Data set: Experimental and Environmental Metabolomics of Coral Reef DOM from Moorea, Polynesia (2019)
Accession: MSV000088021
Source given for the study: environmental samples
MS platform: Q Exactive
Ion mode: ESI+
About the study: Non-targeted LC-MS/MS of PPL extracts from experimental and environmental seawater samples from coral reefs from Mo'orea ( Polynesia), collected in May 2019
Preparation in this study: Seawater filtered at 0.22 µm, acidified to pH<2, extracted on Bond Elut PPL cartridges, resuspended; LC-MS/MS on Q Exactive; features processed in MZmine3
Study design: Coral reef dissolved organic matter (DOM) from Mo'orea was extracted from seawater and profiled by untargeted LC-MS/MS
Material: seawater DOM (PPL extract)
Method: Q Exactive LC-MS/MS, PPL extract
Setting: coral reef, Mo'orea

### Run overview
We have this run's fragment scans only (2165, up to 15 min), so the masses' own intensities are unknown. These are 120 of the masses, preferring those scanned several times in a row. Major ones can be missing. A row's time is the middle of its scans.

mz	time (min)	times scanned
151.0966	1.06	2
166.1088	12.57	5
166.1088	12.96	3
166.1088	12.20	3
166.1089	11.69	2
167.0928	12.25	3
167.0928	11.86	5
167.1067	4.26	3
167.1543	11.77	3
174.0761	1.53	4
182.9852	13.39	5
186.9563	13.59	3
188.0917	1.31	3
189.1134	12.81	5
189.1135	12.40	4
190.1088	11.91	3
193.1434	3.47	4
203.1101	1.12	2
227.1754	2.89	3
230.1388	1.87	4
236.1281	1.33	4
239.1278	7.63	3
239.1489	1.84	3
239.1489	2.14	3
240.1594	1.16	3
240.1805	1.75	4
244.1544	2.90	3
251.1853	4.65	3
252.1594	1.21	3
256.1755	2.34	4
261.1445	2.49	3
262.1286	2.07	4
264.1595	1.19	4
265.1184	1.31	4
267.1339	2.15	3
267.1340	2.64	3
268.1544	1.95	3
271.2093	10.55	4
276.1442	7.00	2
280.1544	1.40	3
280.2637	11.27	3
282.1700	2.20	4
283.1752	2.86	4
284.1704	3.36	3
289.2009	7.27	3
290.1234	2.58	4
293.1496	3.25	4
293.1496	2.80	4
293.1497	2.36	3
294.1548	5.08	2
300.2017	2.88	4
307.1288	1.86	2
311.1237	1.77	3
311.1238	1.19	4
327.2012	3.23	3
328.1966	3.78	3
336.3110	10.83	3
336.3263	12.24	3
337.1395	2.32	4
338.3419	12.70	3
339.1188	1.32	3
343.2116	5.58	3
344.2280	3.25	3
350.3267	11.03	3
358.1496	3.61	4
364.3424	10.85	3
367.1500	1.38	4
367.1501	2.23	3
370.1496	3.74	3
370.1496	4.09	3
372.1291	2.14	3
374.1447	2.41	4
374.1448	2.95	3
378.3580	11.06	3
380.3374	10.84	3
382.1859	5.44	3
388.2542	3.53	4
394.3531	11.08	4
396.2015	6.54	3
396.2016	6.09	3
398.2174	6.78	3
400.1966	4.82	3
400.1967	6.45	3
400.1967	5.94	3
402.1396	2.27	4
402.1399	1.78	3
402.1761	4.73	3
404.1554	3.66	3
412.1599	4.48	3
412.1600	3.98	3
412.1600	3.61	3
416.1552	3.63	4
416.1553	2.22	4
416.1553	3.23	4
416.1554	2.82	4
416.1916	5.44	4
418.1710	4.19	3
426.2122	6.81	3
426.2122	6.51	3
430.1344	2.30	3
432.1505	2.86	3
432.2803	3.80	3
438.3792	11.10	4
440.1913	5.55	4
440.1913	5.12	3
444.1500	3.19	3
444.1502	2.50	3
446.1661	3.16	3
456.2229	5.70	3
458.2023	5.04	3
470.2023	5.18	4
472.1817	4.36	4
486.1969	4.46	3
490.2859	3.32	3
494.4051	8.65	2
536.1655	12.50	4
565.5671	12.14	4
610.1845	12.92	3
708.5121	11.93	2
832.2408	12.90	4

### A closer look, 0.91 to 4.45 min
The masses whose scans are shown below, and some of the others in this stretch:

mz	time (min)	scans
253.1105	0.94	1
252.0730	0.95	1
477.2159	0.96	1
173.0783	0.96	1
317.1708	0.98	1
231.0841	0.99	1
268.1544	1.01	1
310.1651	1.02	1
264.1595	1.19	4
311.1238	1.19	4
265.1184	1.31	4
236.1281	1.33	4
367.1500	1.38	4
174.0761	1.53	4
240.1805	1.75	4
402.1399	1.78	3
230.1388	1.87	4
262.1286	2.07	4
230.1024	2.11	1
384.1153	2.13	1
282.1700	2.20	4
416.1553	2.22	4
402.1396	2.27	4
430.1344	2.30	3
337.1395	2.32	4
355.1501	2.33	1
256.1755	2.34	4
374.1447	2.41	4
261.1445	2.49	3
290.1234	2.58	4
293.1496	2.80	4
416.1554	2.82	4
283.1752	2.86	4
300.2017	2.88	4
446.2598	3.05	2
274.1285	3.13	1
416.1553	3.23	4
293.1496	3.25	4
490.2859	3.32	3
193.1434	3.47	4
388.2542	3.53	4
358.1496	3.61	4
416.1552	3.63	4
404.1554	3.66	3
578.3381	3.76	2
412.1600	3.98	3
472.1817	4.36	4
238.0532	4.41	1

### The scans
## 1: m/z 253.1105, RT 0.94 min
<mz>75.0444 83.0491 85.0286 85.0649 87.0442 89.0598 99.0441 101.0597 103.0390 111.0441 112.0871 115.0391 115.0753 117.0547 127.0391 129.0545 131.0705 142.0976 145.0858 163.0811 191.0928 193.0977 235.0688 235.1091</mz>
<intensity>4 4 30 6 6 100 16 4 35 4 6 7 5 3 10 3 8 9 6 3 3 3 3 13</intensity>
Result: Low-mass fragments fit 145.0858 C7H13O3+, 142.0976 C6H12N3O+, 131.0705 C6H11O3+, 115.0753 C6H11O2+, 112.0871 C5H10N3+, 103.0390 C4H7O3+, 89.0598 C4H9O2+, 87.0442 C4H7O2+, 85.0649 C5H9O+. Possible markers: 89.0598 (polyethylene glycol unit). Ranked ion formulas (unconfirmed): C10H21O5S+ 0.23.

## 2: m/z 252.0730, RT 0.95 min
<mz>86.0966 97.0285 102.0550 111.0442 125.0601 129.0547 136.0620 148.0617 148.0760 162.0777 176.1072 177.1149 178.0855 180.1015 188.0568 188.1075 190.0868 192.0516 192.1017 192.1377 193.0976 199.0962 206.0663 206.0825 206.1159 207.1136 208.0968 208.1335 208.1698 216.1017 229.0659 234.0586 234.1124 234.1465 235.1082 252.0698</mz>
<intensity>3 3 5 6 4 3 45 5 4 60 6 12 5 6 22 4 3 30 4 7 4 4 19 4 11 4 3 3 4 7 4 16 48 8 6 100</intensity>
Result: Tentatively 2-(9H-purin-6-ylamino)butanedioic acid, O=C(O)CC(Nc1ncnc2[nH]cnc12)C(=O)O (C9H9N5O4, [M+H]+). Likely class: Carboxylic acids and derivatives. A better scan would help confirm this.
Assigned peaks: 97.0285 C5H5O2+ (C4H5N5O2 lost); 111.0442 C6H7O2+ (C3H3N5O2 lost); 129.0547 C6H9O3+ (C3HN5O lost); 136.0620 C5H6N5+ (C4H4O4 lost); 148.0617 C6H6N5+ (C3H4O4 lost); 162.0777 C7H8N5+ (C2H2O4 lost); 188.0568 C8H6N5O+ (CH2O2 + H2O lost); 192.0516 C7H6N5O2+ (C2H4O2 lost)
Ranked candidates for C9H9N5O4 [M+H]+: 2-(9H-purin-6-ylamino)butanedioic acid, O=C(O)CC(Nc1ncnc2[nH]cnc12)C(=O)O 0.65; other 0.35

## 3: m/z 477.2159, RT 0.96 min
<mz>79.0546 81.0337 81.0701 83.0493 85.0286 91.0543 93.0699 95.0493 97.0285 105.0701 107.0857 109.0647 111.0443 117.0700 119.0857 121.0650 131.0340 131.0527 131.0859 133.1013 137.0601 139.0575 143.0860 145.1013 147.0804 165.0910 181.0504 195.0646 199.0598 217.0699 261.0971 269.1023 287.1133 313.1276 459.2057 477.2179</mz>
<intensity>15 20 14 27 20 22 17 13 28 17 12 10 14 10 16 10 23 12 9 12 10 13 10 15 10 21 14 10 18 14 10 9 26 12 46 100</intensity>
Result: Mass differences fit H2O to 459.2057. Low-mass fragments fit 145.1013 C11H13+, 143.0860 C11H11+, 137.0601 C8H9O2+, 133.1013 C10H13+, 131.0859 C10H11+, 131.0340 C5H7O4+, 121.0650 C8H9O+, 119.0857 C9H11+, 117.0700 C9H9+, 111.0443 C6H7O2+, 109.0647 C7H9O+, 107.0857 C8H11+, 105.0701 C8H9+, 97.0285 C5H5O2+, 95.0493 C6H7O+, 93.0699 C7H9+, 91.0543 C7H7+, 85.0286 C4H5O2+, 83.0493 C5H7O+, 81.0701 C6H9+, 81.0337 C5H5O+, 79.0546 C6H7+. Possible markers: 91.0543 (benzyl or tropylium). Ranked ion formulas (unconfirmed): C23H33N4O5S+ 0.18.

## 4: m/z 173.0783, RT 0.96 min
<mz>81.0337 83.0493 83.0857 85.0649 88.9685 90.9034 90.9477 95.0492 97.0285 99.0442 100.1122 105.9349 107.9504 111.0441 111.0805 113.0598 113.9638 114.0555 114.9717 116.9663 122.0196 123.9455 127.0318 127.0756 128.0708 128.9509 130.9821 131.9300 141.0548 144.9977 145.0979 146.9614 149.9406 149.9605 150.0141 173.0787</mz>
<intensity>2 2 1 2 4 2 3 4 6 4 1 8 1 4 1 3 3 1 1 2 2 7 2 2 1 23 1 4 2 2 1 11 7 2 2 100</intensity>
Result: Ion formula probably C6H14NaO4+.

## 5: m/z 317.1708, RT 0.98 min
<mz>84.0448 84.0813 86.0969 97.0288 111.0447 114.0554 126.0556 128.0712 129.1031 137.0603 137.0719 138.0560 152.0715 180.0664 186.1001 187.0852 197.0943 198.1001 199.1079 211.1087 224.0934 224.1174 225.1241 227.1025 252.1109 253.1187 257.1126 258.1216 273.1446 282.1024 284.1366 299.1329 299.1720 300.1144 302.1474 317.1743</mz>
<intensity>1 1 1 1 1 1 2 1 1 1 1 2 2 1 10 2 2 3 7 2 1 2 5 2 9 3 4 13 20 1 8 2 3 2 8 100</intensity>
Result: Low-mass fragments fit 137.0603 C8H9O2+, 128.0712 C6H10NO2+, 114.0554 C5H8NO2+, 97.0288 C5H5O2+, 86.0969 C5H12N+, 84.0813 C5H10N+, 84.0448 C4H6NO+. Ranked ion formulas (unconfirmed): C14H25N2O6+ 0.44.

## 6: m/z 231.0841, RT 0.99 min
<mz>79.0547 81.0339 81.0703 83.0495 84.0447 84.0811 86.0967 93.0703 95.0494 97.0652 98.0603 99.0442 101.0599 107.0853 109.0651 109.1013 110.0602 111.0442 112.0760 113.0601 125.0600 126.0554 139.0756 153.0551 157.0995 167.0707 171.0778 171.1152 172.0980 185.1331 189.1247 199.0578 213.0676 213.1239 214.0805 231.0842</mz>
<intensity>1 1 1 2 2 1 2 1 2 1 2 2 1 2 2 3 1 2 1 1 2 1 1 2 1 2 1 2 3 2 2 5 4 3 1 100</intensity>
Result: Mass differences fit CH4O to 199.0578. Low-mass fragments fit 126.0554 C6H8NO2+, 112.0760 C6H10NO+, 110.0602 C6H8NO+, 107.0853 C8H11+, 101.0599 C5H9O2+, 98.0603 C5H8NO+, 95.0494 C6H7O+, 93.0703 C7H9+, 84.0811 C5H10N+, 84.0447 C4H6NO+, 81.0703 C6H9+, 81.0339 C5H5O+, 79.0547 C6H7+. Possible markers: 84.0811 (lysine or pipecolate immonium), 84.0447 (glutamate or glutamine fragment).

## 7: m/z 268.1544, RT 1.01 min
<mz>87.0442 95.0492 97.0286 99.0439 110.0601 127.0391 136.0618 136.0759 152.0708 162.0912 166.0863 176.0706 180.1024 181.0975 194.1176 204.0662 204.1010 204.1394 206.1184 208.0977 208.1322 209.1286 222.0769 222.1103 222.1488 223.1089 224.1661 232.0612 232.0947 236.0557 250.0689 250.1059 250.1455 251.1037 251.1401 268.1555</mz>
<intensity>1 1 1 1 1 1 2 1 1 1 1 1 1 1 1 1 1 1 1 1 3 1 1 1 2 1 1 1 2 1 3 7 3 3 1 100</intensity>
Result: Ion formula probably C14H22NO4+.

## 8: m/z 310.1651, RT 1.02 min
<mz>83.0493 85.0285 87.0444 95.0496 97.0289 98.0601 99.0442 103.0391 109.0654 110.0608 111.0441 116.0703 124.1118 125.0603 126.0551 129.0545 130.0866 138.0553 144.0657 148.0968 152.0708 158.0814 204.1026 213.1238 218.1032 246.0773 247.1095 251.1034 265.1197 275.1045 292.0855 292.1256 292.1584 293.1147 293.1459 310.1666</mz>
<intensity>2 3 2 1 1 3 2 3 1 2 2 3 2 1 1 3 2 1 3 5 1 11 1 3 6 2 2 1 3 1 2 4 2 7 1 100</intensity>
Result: Composition C16H24NO5+; not identified further. Another ion of the same compound would help confirm this.
Assigned peaks: 83.0493 C5H7O+; 85.0285 C4H5O2+; 87.0444 C4H7O2+; 95.0496 C6H7O+; 97.0289 C5H5O2+; 98.0601 C5H8NO+; 99.0442 C5H7O2+; 103.0391 C4H7O3+; 109.0654 C7H9O+; 110.0608 C6H8NO+; 111.0441 C6H7O2+ (C10H17NO3 lost); 116.0703 C5H10NO2+ (C11H14O3 lost); 124.1118 C8H14N+ (C8H10O5 lost); 125.0603 C7H9O2+ (C9H15NO3 lost); 126.0551 C6H8NO2+ (C10H16O3 lost); 129.0545 C6H9O3+ (C10H15NO2 lost); 130.0866 C6H12NO2+ (C10H12O3 lost); 138.0553 C7H8NO2+ (C9H16O3 lost); 144.0657 C6H10NO3+ (C10H14O2 lost); 148.0968 C6H14NO3+ (C10H10O2 lost); 152.0708 C8H10NO2+ (C8H14O3 lost); 158.0814 C7H12NO3+ (C9H12O2 lost); 204.1026 C12H14NO2+ (C4H10O3 lost); 218.1032 C9H16NO5+ (C7H8 lost); 310.1666 C16H24NO5+ precursor

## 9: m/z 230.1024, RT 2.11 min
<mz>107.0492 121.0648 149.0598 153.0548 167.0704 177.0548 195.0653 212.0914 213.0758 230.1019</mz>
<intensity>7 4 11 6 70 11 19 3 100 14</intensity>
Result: Composition C10H16NO5+; not identified further.
Assigned peaks: 107.0492 C7H7O+ (C3H9NO4 lost); 121.0648 C8H9O+ (C2H7NO4 lost); 149.0598 C9H9O2+; 153.0548 C8H9O3+ (C2H7NO2 lost); 167.0704 C9H11O3+ (CH5NO2 lost); 177.0548 C10H9O3+ (2 H2O + NH3 lost); 195.0653 C10H11O4+ (H2O + NH3 lost); 213.0758 C10H13O5+ (NH3 lost); 230.1019 C10H16NO5+ precursor

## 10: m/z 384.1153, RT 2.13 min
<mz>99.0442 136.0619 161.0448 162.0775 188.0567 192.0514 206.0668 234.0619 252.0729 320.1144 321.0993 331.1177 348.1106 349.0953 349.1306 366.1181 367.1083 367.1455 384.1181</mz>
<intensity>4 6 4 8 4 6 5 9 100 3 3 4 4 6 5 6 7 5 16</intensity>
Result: C14H17N5O8, [M+H]+: S-N6-succinyladenosine or an isomer (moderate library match). O=C(O)CC(Nc1ncnc2c1ncn2C1OC(CO)C(O)C1O)C(=O)O. Class: Purine nucleosides.
Assigned peaks: 136.0619 C5H6N5+; 162.0775 C7H8N5+; 188.0567 C8H6N5O+ (C6H12O7 lost); 252.0729 C9H10N5O4+ (C5H8O4 lost); 384.1181 C14H18N5O8+ precursor

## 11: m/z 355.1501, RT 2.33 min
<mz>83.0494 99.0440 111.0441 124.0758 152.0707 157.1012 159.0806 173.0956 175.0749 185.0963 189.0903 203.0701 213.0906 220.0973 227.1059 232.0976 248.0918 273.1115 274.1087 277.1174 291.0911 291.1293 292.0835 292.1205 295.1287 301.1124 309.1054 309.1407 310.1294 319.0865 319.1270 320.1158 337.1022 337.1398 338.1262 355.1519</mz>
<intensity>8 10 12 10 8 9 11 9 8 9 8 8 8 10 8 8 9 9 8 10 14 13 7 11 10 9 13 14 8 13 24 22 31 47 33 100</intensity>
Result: Ion formula probably C16H23N2O7+. Another ion of the same compound would help confirm this.
Assigned peaks: 83.0494 C5H7O+; 99.0440 C5H7O2+; 111.0441 C6H7O2+; 124.0758 C7H10NO+; 152.0707 C8H10NO2+; 157.1012 C12H13+ (C4H10N2O7 lost); 159.0806 C11H11O+ (C5H12N2O6 lost); 173.0956 C12H13O+ (C4H10N2O6 lost); 175.0749 C11H11O2+ (C5H12N2O5 lost); 185.0963 C13H13O+ (C3H10N2O6 lost); 189.0903 C12H13O2+ (C4H10N2O5 lost); 203.0701 C12H11O3+ (C4H12N2O4 lost); 213.0906 C14H13O2+; 220.0973 C12H14NO3+ (C4H9NO4 lost); 227.1059 C15H15O2+; 232.0976 C13H14NO3+ (C3H9NO4 lost); 248.0918 C13H14NO4+ (C3H9NO3 lost); 295.1287 C14H19N2O5+ (C2H4O2 lost); 310.1294 C15H20NO6+ (CH3NO lost); 337.1398 C16H21N2O6+ (H2O lost); 355.1519 C16H23N2O7+ precursor

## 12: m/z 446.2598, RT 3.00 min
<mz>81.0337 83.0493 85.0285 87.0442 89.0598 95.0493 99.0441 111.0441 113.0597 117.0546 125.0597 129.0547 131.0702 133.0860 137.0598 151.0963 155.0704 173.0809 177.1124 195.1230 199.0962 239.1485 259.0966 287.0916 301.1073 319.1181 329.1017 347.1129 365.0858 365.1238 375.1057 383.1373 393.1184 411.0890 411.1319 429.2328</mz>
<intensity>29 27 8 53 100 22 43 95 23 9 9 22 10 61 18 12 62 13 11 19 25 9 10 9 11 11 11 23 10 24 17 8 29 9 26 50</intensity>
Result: Likely formula C18H36O11 ([M+NH4]+, ion C18H40NO11+). Likely class: Organooxygen compounds.
Assigned peaks: 81.0337 C5H5O+; 83.0493 C5H7O+; 85.0285 C4H5O2+; 87.0442 C4H7O2+; 89.0598 C4H9O2+; 95.0493 C6H7O+; 99.0441 C5H7O2+; 111.0441 C6H7O2+; 113.0597 C6H9O2+; 117.0546 C5H9O3+; 125.0597 C7H9O2+; 129.0547 C6H9O3+; 131.0702 C6H11O3+; 133.0860 C6H13O3+; 137.0598 C8H9O2+; 151.0963 C6H15O4+; 155.0704 C8H11O3+; 173.0809 C8H13O4+; 177.1124 C8H17O4+; 195.1230 C8H19O5+; 199.0962 C10H15O4+; 239.1485 C10H23O6+; 429.2328 C18H37O11+ (NH3 lost)

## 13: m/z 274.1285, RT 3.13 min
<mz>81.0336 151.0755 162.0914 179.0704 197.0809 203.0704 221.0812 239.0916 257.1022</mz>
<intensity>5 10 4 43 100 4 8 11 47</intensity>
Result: Composition C12H20NO6+; not identified further.
Assigned peaks: 81.0336 C5H5O+ (C7H15NO5 lost); 151.0755 C9H11O2+ (C3H9NO4 lost); 179.0704 C10H11O3+; 197.0809 C10H13O4+ (C2H7NO2 lost); 221.0812 C12H13O4+ (2 H2O + NH3 lost); 239.0916 C12H15O5+ (H2O + NH3 lost); 257.1022 C12H17O6+ (NH3 lost)

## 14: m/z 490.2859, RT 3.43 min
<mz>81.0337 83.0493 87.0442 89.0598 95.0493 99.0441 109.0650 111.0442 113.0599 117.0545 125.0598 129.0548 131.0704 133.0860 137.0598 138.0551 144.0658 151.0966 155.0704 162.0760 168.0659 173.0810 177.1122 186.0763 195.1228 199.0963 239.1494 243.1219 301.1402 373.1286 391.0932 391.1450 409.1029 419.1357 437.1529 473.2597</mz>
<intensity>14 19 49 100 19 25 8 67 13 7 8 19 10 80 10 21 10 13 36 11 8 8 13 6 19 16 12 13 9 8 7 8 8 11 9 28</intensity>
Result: Composition C20H44NO12+; not identified further. Likely class: Organooxygen compounds.
Assigned peaks: 81.0337 C5H5O+; 83.0493 C5H7O+; 87.0442 C4H7O2+; 89.0598 C4H9O2+; 95.0493 C6H7O+; 99.0441 C5H7O2+; 109.0650 C7H9O+; 111.0442 C6H7O2+; 113.0599 C6H9O2+; 117.0545 C5H9O3+; 125.0598 C7H9O2+; 129.0548 C6H9O3+; 131.0704 C6H11O3+; 133.0860 C6H13O3+; 137.0598 C8H9O2+; 151.0966 C6H15O4+; 155.0704 C8H11O3+; 162.0760 C6H12NO4+; 168.0659 C8H10NO3+; 173.0810 C8H13O4+; 177.1122 C8H17O4+; 186.0763 C8H12NO4+; 195.1228 C8H19O5+; 199.0963 C10H15O4+; 239.1494 C10H23O6+; 243.1219 C12H19O5+; 473.2597 C20H41O12+ (NH3 lost)

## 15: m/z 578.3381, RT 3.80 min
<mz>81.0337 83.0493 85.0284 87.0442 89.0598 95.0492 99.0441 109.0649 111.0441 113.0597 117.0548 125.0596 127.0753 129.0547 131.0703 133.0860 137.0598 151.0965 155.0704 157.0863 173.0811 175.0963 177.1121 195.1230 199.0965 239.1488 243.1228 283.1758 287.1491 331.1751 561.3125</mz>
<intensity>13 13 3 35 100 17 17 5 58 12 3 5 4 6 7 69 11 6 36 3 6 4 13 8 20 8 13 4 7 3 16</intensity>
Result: Likely formula C24H48O14 ([M+NH4]+, ion C24H52NO14+). Likely class: Organooxygen compounds.
Assigned peaks: 81.0337 C5H5O+; 83.0493 C5H7O+; 87.0442 C4H7O2+; 89.0598 C4H9O2+; 95.0492 C6H7O+; 99.0441 C5H7O2+; 109.0649 C7H9O+; 111.0441 C6H7O2+; 113.0597 C6H9O2+; 125.0596 C7H9O2+; 127.0753 C7H11O2+; 129.0547 C6H9O3+; 131.0703 C6H11O3+; 133.0860 C6H13O3+; 137.0598 C8H9O2+; 151.0965 C6H15O4+; 155.0704 C8H11O3+; 173.0811 C8H13O4+; 175.0963 C8H15O4+; 177.1121 C8H17O4+; 195.1230 C8H19O5+; 199.0965 C10H15O4+; 239.1488 C10H23O6+; 243.1228 C12H19O5+; 283.1758 C12H27O7+; 287.1491 C14H23O6+; 561.3125 C24H49O14+ (NH3 lost)

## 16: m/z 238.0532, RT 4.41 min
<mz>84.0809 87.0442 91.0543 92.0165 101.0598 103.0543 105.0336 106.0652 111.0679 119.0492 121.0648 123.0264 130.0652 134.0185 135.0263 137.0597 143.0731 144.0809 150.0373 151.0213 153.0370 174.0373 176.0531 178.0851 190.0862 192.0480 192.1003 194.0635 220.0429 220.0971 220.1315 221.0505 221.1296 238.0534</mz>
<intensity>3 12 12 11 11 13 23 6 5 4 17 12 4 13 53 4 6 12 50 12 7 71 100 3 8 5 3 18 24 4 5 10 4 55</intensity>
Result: Likely formula C11H11NO3S ([M+H]+, ion C11H12NO3S+).
Assigned peaks: 87.0442 C4H7O2+ (C7H5NOS lost); 91.0543 C7H7+ (C4H5NO3S lost); 92.0165 C2H6NOS+ (C9H6O2 lost); 101.0598 C5H9O2+ (C6H3NOS lost); 103.0543 C8H7+ (C3H5NO3S lost); 105.0336 C7H5O+ (C4H7NO2S lost); 106.0652 C7H8N+ (C4H4O3S lost); 119.0492 C8H7O+ (C3H5NO2S lost); 121.0648 C8H9O+ (C3H3NO2S lost); 123.0264 C7H7S+ (C4H5NO3 lost); 134.0185 C8H6S+•; 135.0263 C8H7S+ (C3H5NO3 lost); 144.0809 C10H10N+ (CH2O3S lost); 150.0373 C8H8NS+ (C3H4O3 lost); 151.0213 C8H7OS+ (C3H5NO2 lost); 153.0370 C8H9OS+ (C3H3NO2 lost); 174.0373 C10H8NS+ (CH2O2 + H2O lost); 176.0531 C10H10NS+ (CH2O3 lost); 190.0862 C11H12NO2+ (OS lost); 192.0480 C10H10NOS+ (CH2O2 lost); 194.0635 C10H12NOS+ (CO2 lost); 220.0429 C11H10NO2S+ (H2O lost); 221.0505 C11H11NO2S+•; 238.0534 C11H12NO3S+ precursor

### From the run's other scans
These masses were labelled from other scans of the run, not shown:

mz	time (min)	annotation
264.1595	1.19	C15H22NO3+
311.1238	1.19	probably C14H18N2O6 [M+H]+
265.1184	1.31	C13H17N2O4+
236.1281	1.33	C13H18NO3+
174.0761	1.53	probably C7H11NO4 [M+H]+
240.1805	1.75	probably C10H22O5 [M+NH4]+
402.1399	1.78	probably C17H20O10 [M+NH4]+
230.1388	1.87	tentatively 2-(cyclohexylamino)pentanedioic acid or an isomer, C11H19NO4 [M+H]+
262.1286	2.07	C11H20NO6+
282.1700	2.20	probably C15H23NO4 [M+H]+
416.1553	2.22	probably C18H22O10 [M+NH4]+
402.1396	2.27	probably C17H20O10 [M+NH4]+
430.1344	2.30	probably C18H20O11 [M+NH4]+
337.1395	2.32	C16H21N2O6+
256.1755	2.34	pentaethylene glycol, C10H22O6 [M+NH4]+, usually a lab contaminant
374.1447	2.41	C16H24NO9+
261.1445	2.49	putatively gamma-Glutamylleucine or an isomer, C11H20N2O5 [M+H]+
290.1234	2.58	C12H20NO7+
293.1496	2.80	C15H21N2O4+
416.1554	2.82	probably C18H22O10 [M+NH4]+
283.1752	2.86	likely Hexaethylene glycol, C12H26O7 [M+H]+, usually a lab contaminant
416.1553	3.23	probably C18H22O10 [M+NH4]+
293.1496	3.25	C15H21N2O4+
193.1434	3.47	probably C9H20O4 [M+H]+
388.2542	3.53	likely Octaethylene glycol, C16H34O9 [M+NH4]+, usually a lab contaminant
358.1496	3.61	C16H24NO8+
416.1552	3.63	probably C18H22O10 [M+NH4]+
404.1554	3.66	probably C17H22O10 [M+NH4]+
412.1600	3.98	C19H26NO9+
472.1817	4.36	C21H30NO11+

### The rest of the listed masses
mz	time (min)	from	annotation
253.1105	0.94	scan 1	not assigned
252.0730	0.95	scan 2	tentatively 2-(9H-purin-6-ylamino)butanedioic acid, C9H9N5O4 [M+H]+
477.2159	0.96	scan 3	not assigned
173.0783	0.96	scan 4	tentatively C6H14NaO4+
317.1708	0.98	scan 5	not assigned
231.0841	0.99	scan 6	not assigned
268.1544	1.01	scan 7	tentatively C14H22NO4+
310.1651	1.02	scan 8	probably C16H24NO5+
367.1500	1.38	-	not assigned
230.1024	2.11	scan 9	C10H16NO5+
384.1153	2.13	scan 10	tentatively S-N6-succinyladenosine or an isomer, C14H17N5O8 [M+H]+
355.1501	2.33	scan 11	tentatively C16H23N2O7+
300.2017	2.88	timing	probably [M+NH4]+ of the molecule that gives 283.1752 (likely Hexaethylene glycol), usually a lab contaminant
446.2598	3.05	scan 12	probably C18H36O11 [M+NH4]+
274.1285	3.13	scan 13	C12H20NO6+
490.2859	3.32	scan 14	C20H44NO12+
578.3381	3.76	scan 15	probably C24H48O14 [M+NH4]+
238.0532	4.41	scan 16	probably C11H11NO3S [M+H]+

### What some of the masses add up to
- At 2.86 min, 2 masses probably come from one molecule, likely Hexaethylene glycol (C12H26O7), usually a lab contaminant: 283.1752 [M+H]+ and 300.2017 [M+NH4]+.